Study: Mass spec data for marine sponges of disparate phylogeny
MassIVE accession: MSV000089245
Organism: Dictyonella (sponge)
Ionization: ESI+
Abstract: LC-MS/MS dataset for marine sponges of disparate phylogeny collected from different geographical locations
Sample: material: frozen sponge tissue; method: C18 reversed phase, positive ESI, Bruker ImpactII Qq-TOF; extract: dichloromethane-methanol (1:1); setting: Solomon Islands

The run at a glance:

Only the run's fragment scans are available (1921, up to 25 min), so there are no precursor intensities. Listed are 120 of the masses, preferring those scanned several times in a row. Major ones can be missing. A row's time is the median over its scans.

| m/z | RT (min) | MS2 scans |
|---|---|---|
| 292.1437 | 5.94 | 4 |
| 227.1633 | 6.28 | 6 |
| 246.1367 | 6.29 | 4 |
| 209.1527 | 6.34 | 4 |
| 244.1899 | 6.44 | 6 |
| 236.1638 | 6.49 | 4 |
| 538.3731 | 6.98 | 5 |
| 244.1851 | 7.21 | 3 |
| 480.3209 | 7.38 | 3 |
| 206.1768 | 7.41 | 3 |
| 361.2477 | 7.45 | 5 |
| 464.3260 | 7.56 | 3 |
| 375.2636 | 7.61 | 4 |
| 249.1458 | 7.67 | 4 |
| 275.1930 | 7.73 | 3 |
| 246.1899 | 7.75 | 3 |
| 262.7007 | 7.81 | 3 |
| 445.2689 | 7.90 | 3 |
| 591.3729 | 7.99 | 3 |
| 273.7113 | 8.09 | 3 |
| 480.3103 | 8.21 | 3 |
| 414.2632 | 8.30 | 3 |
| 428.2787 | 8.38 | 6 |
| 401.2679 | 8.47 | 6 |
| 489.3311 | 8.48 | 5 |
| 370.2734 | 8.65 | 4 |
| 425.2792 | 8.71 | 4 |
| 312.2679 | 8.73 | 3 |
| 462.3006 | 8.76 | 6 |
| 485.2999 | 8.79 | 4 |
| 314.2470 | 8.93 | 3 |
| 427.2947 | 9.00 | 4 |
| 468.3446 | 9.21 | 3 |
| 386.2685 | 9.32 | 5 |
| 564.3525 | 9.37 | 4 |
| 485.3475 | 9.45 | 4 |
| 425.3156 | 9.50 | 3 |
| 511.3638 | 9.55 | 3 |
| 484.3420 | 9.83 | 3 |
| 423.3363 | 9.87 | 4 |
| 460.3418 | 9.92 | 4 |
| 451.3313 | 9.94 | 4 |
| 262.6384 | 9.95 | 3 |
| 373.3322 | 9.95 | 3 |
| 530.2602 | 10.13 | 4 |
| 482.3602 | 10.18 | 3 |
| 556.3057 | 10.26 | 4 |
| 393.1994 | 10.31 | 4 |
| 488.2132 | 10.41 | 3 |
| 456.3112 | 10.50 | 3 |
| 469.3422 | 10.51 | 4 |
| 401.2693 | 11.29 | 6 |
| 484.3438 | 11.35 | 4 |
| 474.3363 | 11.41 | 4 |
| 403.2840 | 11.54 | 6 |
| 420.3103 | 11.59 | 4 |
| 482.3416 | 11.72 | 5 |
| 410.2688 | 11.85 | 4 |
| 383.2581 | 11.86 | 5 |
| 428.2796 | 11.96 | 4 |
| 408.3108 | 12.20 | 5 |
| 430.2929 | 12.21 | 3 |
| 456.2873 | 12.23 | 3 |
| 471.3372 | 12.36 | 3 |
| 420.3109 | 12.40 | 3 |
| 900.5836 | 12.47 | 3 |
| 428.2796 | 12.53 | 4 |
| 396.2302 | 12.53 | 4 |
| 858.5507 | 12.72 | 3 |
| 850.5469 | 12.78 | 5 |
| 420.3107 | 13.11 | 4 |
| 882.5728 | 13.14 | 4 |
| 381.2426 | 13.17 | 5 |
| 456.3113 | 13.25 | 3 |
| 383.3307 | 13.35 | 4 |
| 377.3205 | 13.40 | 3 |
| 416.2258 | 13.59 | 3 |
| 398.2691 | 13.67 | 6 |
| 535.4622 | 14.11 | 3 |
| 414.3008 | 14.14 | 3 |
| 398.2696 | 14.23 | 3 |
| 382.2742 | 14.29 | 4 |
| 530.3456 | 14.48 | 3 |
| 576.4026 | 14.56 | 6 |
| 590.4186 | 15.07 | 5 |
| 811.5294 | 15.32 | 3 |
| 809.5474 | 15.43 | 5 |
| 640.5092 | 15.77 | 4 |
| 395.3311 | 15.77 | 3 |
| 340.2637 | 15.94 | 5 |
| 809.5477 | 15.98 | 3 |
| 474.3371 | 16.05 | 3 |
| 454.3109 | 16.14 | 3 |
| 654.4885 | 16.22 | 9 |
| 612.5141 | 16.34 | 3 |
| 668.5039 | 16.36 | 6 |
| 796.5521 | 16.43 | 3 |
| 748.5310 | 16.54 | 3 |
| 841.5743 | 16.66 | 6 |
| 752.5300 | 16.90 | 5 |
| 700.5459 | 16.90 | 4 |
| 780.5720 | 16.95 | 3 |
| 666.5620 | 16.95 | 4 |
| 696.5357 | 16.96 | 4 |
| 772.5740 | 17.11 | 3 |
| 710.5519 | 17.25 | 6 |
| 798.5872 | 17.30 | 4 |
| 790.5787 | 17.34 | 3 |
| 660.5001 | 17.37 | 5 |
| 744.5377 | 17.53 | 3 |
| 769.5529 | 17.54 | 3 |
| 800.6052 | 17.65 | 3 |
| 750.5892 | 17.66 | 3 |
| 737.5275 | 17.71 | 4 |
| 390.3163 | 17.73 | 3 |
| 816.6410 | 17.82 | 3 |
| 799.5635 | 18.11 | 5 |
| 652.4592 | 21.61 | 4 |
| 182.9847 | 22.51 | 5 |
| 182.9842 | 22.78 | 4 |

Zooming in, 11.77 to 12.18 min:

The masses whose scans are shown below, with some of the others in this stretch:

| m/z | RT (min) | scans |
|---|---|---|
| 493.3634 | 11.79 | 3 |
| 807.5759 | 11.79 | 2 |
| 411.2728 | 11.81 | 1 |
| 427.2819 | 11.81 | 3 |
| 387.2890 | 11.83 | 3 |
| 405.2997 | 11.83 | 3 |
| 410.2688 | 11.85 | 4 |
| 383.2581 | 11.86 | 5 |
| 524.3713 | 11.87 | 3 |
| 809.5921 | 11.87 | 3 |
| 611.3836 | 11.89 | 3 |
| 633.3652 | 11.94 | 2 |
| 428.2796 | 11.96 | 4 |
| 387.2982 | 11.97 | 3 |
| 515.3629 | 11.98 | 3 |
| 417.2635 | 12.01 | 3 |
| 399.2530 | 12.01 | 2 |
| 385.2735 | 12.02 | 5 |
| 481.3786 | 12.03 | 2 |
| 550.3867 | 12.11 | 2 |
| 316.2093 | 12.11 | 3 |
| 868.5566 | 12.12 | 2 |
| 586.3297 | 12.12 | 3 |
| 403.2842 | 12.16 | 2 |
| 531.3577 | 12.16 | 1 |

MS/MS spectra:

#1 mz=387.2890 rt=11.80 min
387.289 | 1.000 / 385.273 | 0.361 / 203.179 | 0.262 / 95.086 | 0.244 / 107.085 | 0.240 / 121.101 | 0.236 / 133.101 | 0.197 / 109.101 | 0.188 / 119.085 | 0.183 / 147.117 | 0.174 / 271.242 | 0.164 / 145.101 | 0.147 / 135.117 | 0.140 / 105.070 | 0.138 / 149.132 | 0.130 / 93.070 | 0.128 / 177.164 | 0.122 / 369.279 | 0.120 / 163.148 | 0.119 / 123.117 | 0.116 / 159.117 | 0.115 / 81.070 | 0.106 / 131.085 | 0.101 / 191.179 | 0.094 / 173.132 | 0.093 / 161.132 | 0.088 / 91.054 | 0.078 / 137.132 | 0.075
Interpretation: Composition C25H39O3+; not identified further. (p = 1.00).
Peak assignments:
- 81.070 C6H9+
- 91.054 C7H7+
- 93.070 C7H9+
- 95.086 C7H11+
- 105.070 C8H9+
- 107.085 C8H11+
- 109.101 C8H13+
- 119.085 C9H11+
- 131.085 C10H11+
- 133.101 C10H13+
- 135.117 C10H15+
- 145.101 C11H13+
- 147.117 C11H15+
- 149.132 C11H17+
- 159.117 C12H15+
- 161.132 C12H17+
- 163.148 C12H19+
- 173.132 C13H17+
- 177.164 C13H21+
- 191.179 C14H23+ (loss of C11H16O3)
- 203.179 C15H23+ (loss of C10H16O3)
- 271.242 C20H31+ (loss of C5H8O3)
- 369.279 C25H37O2+ (loss of H2O)
- 387.289 C25H39O3+ precursor

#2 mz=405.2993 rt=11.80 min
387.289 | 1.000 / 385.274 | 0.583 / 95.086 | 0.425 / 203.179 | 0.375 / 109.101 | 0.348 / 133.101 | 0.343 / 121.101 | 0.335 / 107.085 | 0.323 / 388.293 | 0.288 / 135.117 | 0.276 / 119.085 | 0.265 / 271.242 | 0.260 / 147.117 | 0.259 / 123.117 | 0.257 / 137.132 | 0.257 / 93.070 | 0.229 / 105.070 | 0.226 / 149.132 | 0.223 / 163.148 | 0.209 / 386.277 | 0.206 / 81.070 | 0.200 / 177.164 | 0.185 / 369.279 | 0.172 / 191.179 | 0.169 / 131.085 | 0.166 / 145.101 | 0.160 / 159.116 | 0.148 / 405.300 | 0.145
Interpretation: Composition C25H41O4+; not identified further. (p = 1.00). Class: Prenol lipids.
Peak assignments:
- 81.070 C6H9+
- 93.070 C7H9+
- 95.086 C7H11+
- 105.070 C8H9+
- 107.085 C8H11+
- 109.101 C8H13+
- 119.085 C9H11+
- 131.085 C10H11+
- 133.101 C10H13+
- 135.117 C10H15+
- 145.101 C11H13+
- 147.117 C11H15+
- 149.132 C11H17+
- 159.116 C12H15+
- 163.148 C12H19+
- 177.164 C13H21+
- 191.179 C14H23+
- 203.179 C15H23+
- 271.242 C20H31+ (loss of C5H10O4)
- 369.279 C25H37O2+ (loss of 2 H2O)
- 387.289 C25H39O3+ (loss of H2O)
- 405.300 C25H41O4+ precursor

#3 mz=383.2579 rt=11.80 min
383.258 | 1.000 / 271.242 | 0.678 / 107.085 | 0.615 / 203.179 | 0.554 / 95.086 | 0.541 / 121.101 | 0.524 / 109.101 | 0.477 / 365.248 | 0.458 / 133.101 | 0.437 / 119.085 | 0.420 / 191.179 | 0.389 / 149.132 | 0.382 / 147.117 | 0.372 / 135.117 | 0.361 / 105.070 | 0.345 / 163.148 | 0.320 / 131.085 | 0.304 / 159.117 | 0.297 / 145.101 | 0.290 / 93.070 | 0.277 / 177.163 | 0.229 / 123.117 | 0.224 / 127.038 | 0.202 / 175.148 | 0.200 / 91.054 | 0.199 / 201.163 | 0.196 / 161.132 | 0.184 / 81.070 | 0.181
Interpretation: Composition C25H35O3+; not identified further. (p = 0.96).
Peak assignments:
- 81.070 C6H9+
- 91.054 C7H7+
- 93.070 C7H9+
- 95.086 C7H11+
- 105.070 C8H9+
- 107.085 C8H11+
- 109.101 C8H13+
- 119.085 C9H11+
- 127.038 C6H7O3+
- 131.085 C10H11+
- 133.101 C10H13+
- 135.117 C10H15+
- 145.101 C11H13+
- 147.117 C11H15+
- 149.132 C11H17+
- 159.117 C12H15+
- 161.132 C12H17+
- 163.148 C12H19+
- 175.148 C13H19+
- 177.163 C13H21+
- 191.179 C14H23+ (loss of C11H12O3)
- 201.163 C15H21+ (loss of C10H14O3)
- 203.179 C15H23+ (loss of C10H12O3)
- 271.242 C20H31+ (loss of C5H4O3)
- 365.248 C25H33O2+ (loss of H2O)
- 383.258 C25H35O3+ precursor

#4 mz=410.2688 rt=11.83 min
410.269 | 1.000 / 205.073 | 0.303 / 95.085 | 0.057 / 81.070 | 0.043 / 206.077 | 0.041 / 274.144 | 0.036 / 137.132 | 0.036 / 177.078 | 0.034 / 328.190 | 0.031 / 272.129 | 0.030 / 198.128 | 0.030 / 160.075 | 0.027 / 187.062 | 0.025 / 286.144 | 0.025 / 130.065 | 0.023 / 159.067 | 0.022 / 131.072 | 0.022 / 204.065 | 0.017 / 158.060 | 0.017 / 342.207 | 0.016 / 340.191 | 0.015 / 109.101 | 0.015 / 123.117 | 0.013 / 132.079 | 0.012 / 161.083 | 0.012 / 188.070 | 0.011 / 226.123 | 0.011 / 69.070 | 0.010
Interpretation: Candidate ion formulas, none certain: C26H36NO3+, score 0.74. Top candidate: [M+H]+ of C26H35NO3. If C26H36NO3+: assigned product ions: 342.207 C21H28NO3+, 340.191 C21H26NO3+, 328.190 C20H26NO3+, 286.144 C17H20NO3+, 274.144 C16H20NO3+, 272.129 C16H18NO3+, 204.065 C11H10NO3+, 198.128 C14H16N+, 160.075 C10H10NO+, 158.060 C10H8NO+, 130.065 C9H8N+, 109.101 C8H13+, 95.085 C7H11+, 81.070 C6H9+.

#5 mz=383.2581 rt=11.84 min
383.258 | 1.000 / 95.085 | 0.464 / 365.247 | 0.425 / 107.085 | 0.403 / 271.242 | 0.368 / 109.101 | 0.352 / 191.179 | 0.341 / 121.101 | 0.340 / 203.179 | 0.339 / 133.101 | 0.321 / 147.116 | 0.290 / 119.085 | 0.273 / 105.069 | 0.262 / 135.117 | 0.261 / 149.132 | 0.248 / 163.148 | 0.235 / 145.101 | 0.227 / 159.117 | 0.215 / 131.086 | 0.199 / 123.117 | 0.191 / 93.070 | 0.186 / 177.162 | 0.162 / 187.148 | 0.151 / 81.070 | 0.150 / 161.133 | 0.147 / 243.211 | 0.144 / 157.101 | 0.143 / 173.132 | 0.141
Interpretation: Composition C25H35O3+; not identified further. (p = 1.00).
Peak assignments:
- 81.070 C6H9+
- 93.070 C7H9+
- 95.085 C7H11+
- 105.069 C8H9+
- 107.085 C8H11+
- 109.101 C8H13+
- 119.085 C9H11+
- 131.086 C10H11+
- 133.101 C10H13+
- 135.117 C10H15+
- 145.101 C11H13+
- 147.116 C11H15+
- 149.132 C11H17+
- 157.101 C12H13+
- 159.117 C12H15+
- 161.133 C12H17+
- 163.148 C12H19+
- 173.132 C13H17+
- 187.148 C14H19+ (loss of C11H16O3)
- 191.179 C14H23+ (loss of C11H12O3)
- 203.179 C15H23+ (loss of C10H12O3)
- 243.211 C18H27+ (loss of C7H8O3)
- 271.242 C20H31+ (loss of C5H4O3)
- 365.247 C25H33O2+ (loss of H2O)
- 383.258 C25H35O3+ precursor

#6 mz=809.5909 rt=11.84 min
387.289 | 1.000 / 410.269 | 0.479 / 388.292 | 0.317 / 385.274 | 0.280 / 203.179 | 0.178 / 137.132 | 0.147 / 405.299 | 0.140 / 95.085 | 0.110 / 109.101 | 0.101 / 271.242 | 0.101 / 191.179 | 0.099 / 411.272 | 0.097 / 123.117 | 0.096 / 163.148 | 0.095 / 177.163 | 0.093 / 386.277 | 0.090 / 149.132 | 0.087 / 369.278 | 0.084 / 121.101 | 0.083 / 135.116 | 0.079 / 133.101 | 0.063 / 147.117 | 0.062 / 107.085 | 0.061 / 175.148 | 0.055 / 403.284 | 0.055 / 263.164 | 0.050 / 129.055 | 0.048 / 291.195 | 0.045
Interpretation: Tentative composition C50H81O8+. (p = 0.79).
Peak assignments:
- 95.085 C7H11+
- 107.085 C8H11+
- 109.101 C8H13+
- 129.055 C6H9O3+
- 133.101 C10H13+
- 135.116 C10H15+
- 147.117 C11H15+
- 149.132 C11H17+
- 163.148 C12H19+
- 175.148 C13H19+
- 177.163 C13H21+
- 191.179 C14H23+
- 203.179 C15H23+
- 263.164 C16H23O3+
- 271.242 C20H31+
- 291.195 C18H27O3+
- 369.278 C25H37O2+
- 385.274 C25H37O3+
- 387.289 C25H39O3+
- 403.284 C25H39O4+
- 405.299 C25H41O4+

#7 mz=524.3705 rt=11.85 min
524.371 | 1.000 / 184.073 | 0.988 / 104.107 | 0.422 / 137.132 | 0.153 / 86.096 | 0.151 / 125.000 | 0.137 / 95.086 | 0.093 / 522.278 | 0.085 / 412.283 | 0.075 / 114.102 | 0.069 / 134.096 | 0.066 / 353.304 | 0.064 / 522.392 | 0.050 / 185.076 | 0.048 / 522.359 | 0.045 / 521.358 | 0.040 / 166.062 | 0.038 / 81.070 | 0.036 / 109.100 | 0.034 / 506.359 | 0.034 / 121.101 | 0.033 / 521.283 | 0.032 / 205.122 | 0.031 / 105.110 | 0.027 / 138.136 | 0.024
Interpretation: Lipid: LPC 18:0 (C26H54NO7P, [M+H]+).
Peak assignments:
- 86.096 C5H12N+
- 95.086 C7H11+
- 104.107 C5H14NO+
- 125.000 C2H6O4P+
- 134.096 C9H12N+
- 184.073 C5H15NO4P+
- 353.304 C22H41O3+
- 412.283 C19H43NO6P+ (loss of C7H12O)
- 524.371 C26H55NO7P+ precursor

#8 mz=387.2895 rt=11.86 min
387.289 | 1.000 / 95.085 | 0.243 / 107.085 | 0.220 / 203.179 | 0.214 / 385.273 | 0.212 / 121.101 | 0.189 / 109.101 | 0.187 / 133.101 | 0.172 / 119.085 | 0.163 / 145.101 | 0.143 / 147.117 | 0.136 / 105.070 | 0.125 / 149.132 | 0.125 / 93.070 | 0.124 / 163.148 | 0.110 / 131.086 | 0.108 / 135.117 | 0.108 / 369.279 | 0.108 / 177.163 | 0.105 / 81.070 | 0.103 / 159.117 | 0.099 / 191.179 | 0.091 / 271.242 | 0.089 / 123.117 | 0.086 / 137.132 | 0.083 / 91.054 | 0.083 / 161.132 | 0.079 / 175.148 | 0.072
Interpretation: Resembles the [M+H]+ spectrum of 7-hydroxy-10-(hydroxymethyl)-4,8,11,15-tetramethylbicyclo[11.2.0]pentadeca-4,8,14-trien-6-one (CC1=CC(=O)C(O)C(C)=CC(CO)C(C)CC2C=C(C)C2CC1, m/z 319.2268); the precursor differs by +C5H8. So [M+H]+ of C25H38O3. Treat the relationship as a lead only.
Peak assignments:
- 81.070 C6H9+
- 91.054 C7H7+
- 93.070 C7H9+
- 95.085 C7H11+
- 105.070 C8H9+
- 107.085 C8H11+
- 109.101 C8H13+
- 119.085 C9H11+
- 131.086 C10H11+
- 133.101 C10H13+
- 135.117 C10H15+
- 145.101 C11H13+
- 147.117 C11H15+
- 149.132 C11H17+
- 159.117 C12H15+
- 161.132 C12H17+
- 163.148 C12H19+
- 175.148 C13H19+
- 177.163 C13H21+
- 191.179 C14H23+ (loss of C11H16O3)
- 203.179 C15H23+ (loss of C10H16O3)
- 387.289 C25H39O3+ precursor

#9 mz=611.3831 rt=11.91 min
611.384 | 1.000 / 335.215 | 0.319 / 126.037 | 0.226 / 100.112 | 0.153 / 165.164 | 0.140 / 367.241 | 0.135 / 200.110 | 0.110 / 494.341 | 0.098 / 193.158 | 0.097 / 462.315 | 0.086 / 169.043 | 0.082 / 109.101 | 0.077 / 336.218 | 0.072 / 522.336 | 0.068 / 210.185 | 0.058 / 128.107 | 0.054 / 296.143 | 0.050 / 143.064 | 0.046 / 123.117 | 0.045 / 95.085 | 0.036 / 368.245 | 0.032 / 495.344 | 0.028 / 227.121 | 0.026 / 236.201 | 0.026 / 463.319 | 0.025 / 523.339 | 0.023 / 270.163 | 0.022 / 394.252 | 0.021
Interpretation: Likely CCCC(CCC(C)C1OC(=O)C(C)NC(=O)C(C(C)CC)N(C)C(=O)C2(C)CSC(=N2)C(C)NC(=O)C1(C)C)OC or a close isomer (C31H54N4O6S, [M+H]+). (p = 0.75). Class: Peptidomimetics.
Peak assignments:
- 95.085 C7H11+
- 100.112 C6H14N+
- 109.101 C8H13+
- 126.037 C6H8NS+
- 128.107 C7H14NO+
- 143.064 C6H11N2S+
- 165.164 C12H21+
- 169.043 C7H9N2OS+
- 193.158 C13H21O+
- 200.110 C10H18NOS+
- 210.185 C13H24NO+
- 227.121 C11H19N2OS+
- 236.201 C15H26NO+
- 270.163 C13H24N3OS+
- 367.241 C20H35N2O2S+
- 394.252 C21H36N3O2S+
- 462.315 C26H44N3O2S+ (loss of C5H11NO4)
- 522.336 C28H48N3O4S+ (loss of C3H7NO2)
- 611.384 C31H55N4O6S+ precursor

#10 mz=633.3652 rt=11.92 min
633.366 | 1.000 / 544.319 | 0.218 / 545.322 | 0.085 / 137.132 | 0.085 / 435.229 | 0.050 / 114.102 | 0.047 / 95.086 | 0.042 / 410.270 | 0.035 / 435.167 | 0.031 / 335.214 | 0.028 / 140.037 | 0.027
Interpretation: Comes out with scan 9, and the two masses fit one molecule, C31H54N4O6S, as [M+H]+ there and [M+Na]+ here. That would make the ion C31H54N4NaO6S+.
Ranked candidates for C31H54N4O6S [M+Na]+:
- CCCC(CCC(C)C1OC(=O)C(C)NC(=O)C(C(C)CC)N(C)C(=O)C2(C)CSC(=N2)C(C)NC(=O)C1(C)C)OC: 0.37
- other: 0.63
Peak assignments:
- 95.086 C7H11+
- 114.102 C5H12N3+
- 140.037 C3H10NO3S+
- 435.167 C18H28N4NaO5S+ (loss of C13H26O)
- 633.366 C31H54N4NaO6S+ precursor

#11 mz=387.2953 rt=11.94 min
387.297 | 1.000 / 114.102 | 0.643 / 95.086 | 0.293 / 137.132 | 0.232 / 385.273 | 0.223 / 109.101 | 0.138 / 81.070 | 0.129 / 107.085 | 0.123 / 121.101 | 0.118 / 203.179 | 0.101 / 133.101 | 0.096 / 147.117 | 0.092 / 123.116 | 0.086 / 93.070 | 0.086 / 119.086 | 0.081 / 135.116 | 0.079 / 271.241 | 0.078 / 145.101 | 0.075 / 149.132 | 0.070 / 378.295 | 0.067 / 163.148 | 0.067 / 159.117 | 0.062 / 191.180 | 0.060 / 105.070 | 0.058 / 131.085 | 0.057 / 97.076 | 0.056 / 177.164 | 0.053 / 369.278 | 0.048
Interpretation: Small ions: 159.117 C12H15+, 149.132 C11H17+, 147.117 C11H15+, 145.101 C11H13+, 133.101 C10H13+, 131.085 C10H11+, 119.086 C9H11+, 109.101 C8H13+, 107.085 C8H11+, 105.070 C8H9+, 97.076 C5H9N2+, 95.086 C7H11+, 93.070 C7H9+, 81.070 C6H9+. Candidate ion formulas, none certain: C19H39N4O4+, score 0.13.

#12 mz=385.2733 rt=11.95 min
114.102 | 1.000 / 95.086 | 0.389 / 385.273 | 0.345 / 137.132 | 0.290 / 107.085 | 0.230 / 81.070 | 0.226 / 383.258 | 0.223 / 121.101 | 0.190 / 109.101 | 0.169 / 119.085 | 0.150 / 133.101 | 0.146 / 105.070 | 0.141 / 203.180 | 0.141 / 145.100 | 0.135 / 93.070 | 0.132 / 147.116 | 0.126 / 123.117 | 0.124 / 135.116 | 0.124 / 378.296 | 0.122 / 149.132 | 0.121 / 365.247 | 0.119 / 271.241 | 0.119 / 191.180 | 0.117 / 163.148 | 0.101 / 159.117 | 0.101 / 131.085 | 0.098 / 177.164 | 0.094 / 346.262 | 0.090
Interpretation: Composition C25H37O3+; not identified further. (p = 1.00). Class: Prenol lipids.
Peak assignments:
- 81.070 C6H9+
- 93.070 C7H9+
- 95.086 C7H11+
- 105.070 C8H9+
- 107.085 C8H11+
- 109.101 C8H13+
- 119.085 C9H11+
- 131.085 C10H11+
- 133.101 C10H13+
- 135.116 C10H15+
- 145.100 C11H13+
- 147.116 C11H15+
- 149.132 C11H17+
- 159.117 C12H15+
- 163.148 C12H19+
- 177.164 C13H21+
- 191.180 C14H23+ (loss of C11H14O3)
- 203.180 C15H23+ (loss of C10H14O3)
- 271.241 C20H31+ (loss of C5H6O3)
- 385.273 C25H37O3+ precursor

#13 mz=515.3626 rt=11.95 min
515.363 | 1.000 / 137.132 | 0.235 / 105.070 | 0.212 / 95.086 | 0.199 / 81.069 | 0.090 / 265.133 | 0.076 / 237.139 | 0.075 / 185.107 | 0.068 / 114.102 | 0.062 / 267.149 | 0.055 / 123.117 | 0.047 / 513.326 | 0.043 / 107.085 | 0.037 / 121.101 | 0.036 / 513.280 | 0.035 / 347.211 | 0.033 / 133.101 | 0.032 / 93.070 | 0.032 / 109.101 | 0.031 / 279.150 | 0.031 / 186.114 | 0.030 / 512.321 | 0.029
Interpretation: Small ions: 133.101 C10H13+, 109.101 C8H13+, 105.070 C8H9+, 95.086 C7H11+, 93.070 C7H9+.

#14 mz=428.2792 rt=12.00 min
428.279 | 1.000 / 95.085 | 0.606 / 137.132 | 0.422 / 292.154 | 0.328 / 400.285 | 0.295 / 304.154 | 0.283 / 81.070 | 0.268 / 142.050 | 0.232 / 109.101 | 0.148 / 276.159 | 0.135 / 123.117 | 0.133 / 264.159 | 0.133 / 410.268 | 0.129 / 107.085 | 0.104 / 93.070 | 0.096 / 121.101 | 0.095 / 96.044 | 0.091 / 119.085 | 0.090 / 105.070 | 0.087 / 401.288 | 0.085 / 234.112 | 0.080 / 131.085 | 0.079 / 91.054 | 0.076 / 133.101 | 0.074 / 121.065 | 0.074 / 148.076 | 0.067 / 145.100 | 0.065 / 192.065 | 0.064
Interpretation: Composition C26H38NO4+; not identified further. (p = 0.99).
Peak assignments:
- 81.070 C6H9+
- 91.054 C7H7+
- 93.070 C7H9+
- 95.085 C7H11+
- 96.044 C5H6NO+
- 105.070 C8H9+
- 107.085 C8H11+
- 109.101 C8H13+
- 119.085 C9H11+
- 121.065 C8H9O+
- 131.085 C10H11+
- 133.101 C10H13+
- 142.050 C6H8NO3+
- 145.100 C11H13+
- 148.076 C9H10NO+
- 192.065 C10H10NO3+
- 234.112 C13H16NO3+ (loss of C13H22O)
- 264.159 C15H22NO3+ (loss of C11H16O)
- 276.159 C16H22NO3+ (loss of C10H16O)
- 292.154 C16H22NO4+ (loss of C10H16)
- 304.154 C17H22NO4+ (loss of C9H16)
- 400.285 C25H38NO3+ (loss of CO)
- 410.268 C26H36NO3+ (loss of H2O)
- 428.279 C26H38NO4+ precursor

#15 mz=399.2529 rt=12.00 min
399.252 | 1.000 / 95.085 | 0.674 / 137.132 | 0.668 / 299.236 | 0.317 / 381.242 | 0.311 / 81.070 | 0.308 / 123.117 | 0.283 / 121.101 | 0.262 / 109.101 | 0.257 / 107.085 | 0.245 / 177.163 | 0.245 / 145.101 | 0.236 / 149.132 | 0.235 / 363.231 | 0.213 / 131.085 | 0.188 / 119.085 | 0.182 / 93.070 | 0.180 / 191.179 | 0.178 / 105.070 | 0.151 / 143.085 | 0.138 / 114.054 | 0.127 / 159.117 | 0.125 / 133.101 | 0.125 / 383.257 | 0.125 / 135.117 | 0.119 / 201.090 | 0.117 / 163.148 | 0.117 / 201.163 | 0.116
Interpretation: Composition C25H35O4+; not identified further. (p = 1.00). Class: Prenol lipids.
Peak assignments:
- 81.070 C6H9+
- 93.070 C7H9+
- 95.085 C7H11+
- 105.070 C8H9+
- 107.085 C8H11+
- 109.101 C8H13+
- 119.085 C9H11+
- 131.085 C10H11+
- 133.101 C10H13+
- 135.117 C10H15+
- 143.085 C11H11+
- 145.101 C11H13+
- 149.132 C11H17+
- 159.117 C12H15+
- 163.148 C12H19+
- 177.163 C13H21+
- 191.179 C14H23+
- 201.090 C13H13O2+ (loss of C12H22O2)
- 201.163 C15H21+ (loss of C10H14O4)
- 299.236 C21H31O+ (loss of C4H4O3)
- 363.231 C25H31O2+ (loss of 2 H2O)
- 381.242 C25H33O3+ (loss of H2O)
- 399.252 C25H35O4+ precursor

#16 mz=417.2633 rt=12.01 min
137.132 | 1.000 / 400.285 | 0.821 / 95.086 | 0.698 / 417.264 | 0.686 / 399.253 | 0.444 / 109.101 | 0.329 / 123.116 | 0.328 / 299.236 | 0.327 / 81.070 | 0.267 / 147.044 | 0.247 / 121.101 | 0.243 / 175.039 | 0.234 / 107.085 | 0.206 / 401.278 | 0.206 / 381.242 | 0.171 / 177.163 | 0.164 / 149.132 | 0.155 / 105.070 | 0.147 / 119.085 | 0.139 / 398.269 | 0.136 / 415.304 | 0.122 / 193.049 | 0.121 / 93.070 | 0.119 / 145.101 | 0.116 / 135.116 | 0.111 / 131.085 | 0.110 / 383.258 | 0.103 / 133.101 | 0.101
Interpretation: Ion C25H37O5+, likely [M+H]+ of C25H36O5; structure open. (p = 0.78).
Ranked candidates for C25H36O5 [M+H]+:
- manoalide, CC(=CCCC1=CCC(C2=CC(=O)OC2O)OC1O)CCC1=C(C)CCCC1(C)C: 0.17
- CC(=CCCC(C=O)=CCC(O)C1=CC(=O)OC1O)CCC1=C(C)CCCC1(C)C: 0.03
- other: 0.80
Peak assignments:
- 81.070 C6H9+
- 93.070 C7H9+
- 95.086 C7H11+
- 105.070 C8H9+
- 107.085 C8H11+
- 109.101 C8H13+
- 119.085 C9H11+
- 131.085 C10H11+
- 133.101 C10H13+
- 135.116 C10H15+
- 145.101 C11H13+
- 147.044 C9H7O2+
- 149.132 C11H17+
- 175.039 C10H7O3+
- 177.163 C13H21+
- 193.049 C10H9O4+
- 299.236 C21H31O+ (loss of C4H6O4)
- 381.242 C25H33O3+ (loss of 2 H2O)
- 399.253 C25H35O4+ (loss of H2O)
- 417.264 C25H37O5+ precursor

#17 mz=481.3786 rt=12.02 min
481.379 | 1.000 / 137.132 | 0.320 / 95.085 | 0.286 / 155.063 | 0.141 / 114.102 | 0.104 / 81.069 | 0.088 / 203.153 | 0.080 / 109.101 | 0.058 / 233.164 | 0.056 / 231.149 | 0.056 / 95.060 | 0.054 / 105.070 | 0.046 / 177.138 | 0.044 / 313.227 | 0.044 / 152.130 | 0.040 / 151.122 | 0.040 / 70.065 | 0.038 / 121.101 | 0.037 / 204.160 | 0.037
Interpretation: Small ions: 105.070 C8H9+, 95.085 C7H11+, 95.060 C5H7N2+, 70.065 C4H8N+.

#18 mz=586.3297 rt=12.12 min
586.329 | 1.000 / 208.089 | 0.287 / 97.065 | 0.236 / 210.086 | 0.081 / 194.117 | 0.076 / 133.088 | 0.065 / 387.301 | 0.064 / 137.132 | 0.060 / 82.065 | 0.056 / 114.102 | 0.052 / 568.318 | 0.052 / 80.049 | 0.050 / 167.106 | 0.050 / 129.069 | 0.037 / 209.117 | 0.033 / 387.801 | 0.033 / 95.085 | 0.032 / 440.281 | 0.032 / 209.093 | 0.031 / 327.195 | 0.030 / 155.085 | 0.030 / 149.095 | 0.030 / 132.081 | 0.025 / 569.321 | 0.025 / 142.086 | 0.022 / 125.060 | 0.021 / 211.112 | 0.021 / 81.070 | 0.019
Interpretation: Mass differences fit H2O to 568.318. Small ions: 155.085 C12H11+, 132.081 C9H10N+, 95.085 C7H11+, 82.065 C5H8N+, 81.070 C6H9+, 80.049 C5H6N+.

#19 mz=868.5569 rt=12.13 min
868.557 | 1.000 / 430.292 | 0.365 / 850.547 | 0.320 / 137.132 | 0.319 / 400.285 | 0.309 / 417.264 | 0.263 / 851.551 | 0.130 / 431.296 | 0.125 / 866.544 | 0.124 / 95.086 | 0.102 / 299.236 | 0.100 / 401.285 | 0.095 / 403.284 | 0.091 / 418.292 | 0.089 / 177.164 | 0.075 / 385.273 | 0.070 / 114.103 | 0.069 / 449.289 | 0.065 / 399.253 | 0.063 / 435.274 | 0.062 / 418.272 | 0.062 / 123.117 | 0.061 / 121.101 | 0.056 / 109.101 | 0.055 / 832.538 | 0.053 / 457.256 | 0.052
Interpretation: Mass differences fit H2O to 850.547, 2 H2O to 832.538. Small ions: 109.101 C8H13+, 95.086 C7H11+.

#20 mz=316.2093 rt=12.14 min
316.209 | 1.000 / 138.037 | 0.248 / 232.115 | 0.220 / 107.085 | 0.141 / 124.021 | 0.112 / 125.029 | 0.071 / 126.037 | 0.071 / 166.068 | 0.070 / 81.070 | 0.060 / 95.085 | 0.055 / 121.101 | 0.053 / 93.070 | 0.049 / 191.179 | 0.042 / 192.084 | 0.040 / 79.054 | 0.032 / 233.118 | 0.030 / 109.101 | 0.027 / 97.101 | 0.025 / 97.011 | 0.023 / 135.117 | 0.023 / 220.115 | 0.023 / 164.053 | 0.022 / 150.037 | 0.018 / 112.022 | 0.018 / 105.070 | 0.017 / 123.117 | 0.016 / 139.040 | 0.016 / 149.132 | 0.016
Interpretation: Tentative composition C20H30NS+. (p = 0.51).
Peak assignments:
- 79.054 C6H7+
- 81.070 C6H9+
- 93.070 C7H9+
- 95.085 C7H11+
- 97.011 C5H5S+
- 97.101 C7H13+
- 105.070 C8H9+
- 107.085 C8H11+
- 109.101 C8H13+
- 112.022 C5H6NS+
- 124.021 C6H6NS+ (loss of C14H24)
- 126.037 C6H8NS+ (loss of C14H22)
- 135.117 C10H15+ (loss of C10H15NS)
- 138.037 C7H8NS+ (loss of C13H22)
- 149.132 C11H17+ (loss of C9H13NS)
- 150.037 C8H8NS+ (loss of C12H22)
- 164.053 C9H10NS+ (loss of C11H20)
- 166.068 C9H12NS+ (loss of C11H18)
- 191.179 C14H23+ (loss of C6H7NS)
- 192.084 C11H14NS+ (loss of C9H16)
- 220.115 C13H18NS+ (loss of C7H12)
- 232.115 C14H18NS+ (loss of C6H12)
- 316.209 C20H30NS+ precursor

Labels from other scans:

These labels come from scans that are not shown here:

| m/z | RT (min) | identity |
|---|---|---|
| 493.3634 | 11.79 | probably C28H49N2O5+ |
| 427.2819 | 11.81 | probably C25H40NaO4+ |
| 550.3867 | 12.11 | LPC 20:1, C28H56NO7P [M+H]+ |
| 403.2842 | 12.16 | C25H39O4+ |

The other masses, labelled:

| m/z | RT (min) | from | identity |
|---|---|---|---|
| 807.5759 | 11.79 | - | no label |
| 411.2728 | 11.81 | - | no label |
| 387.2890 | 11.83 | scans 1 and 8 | probably C25H38O3 [M+H]+ |
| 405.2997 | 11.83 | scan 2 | C25H41O4+ |
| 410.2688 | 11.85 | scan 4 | no label |
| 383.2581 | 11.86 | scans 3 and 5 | C25H35O3+ |
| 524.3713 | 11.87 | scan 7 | LPC 18:0, C26H54NO7P [M+H]+ |
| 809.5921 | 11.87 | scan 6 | tentatively C50H81O8+ |
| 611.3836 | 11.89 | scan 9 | likely CCCC(CCC(C)C1OC(=O)C(C)NC(=O)C(C(C)CC)N(C)C(=O)C2(C)CSC(=N2)C(C)NC(=O)C1(C)C)OC or an isomer, C31H54N4O6S [M+H]+ |
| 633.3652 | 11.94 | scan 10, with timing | probably [M+Na]+ of the molecule that gives 611.3836 (C31H54N4O6S) |
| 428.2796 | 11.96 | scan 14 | C26H38NO4+ |
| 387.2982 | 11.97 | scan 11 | no label |
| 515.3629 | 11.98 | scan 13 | no label |
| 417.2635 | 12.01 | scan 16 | probably C25H36O5 [M+H]+ |
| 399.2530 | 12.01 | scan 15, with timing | probably [M+H-H2O]+ of the molecule that gives 417.2635 (C25H36O5) |
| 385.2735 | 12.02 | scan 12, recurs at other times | C25H37O3+ (perhaps background, or a peak's tail) |
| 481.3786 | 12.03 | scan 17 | no label |
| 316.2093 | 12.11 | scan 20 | tentatively C20H30NS+ |
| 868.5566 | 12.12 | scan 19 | no label |
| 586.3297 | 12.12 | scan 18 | no label |
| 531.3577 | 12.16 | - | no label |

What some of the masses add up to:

- At 11.89 min, 2 masses probably come from one molecule, likely CCCC(CCC(C)C1OC(=O)C(C)NC(=O)C(C(C)CC)N(C)C(=O)C2(C)CSC(=N2)C(C)NC(=O)C1(C)C)OC or an isomer (C31H54N4O6S): 611.3836 [M+H]+ and 633.3652 [M+Na]+.
- At 12.01 min, 2 masses probably come from one molecule, C25H36O5: 417.2635 [M+H]+ and 399.2530 [M+H-H2O]+.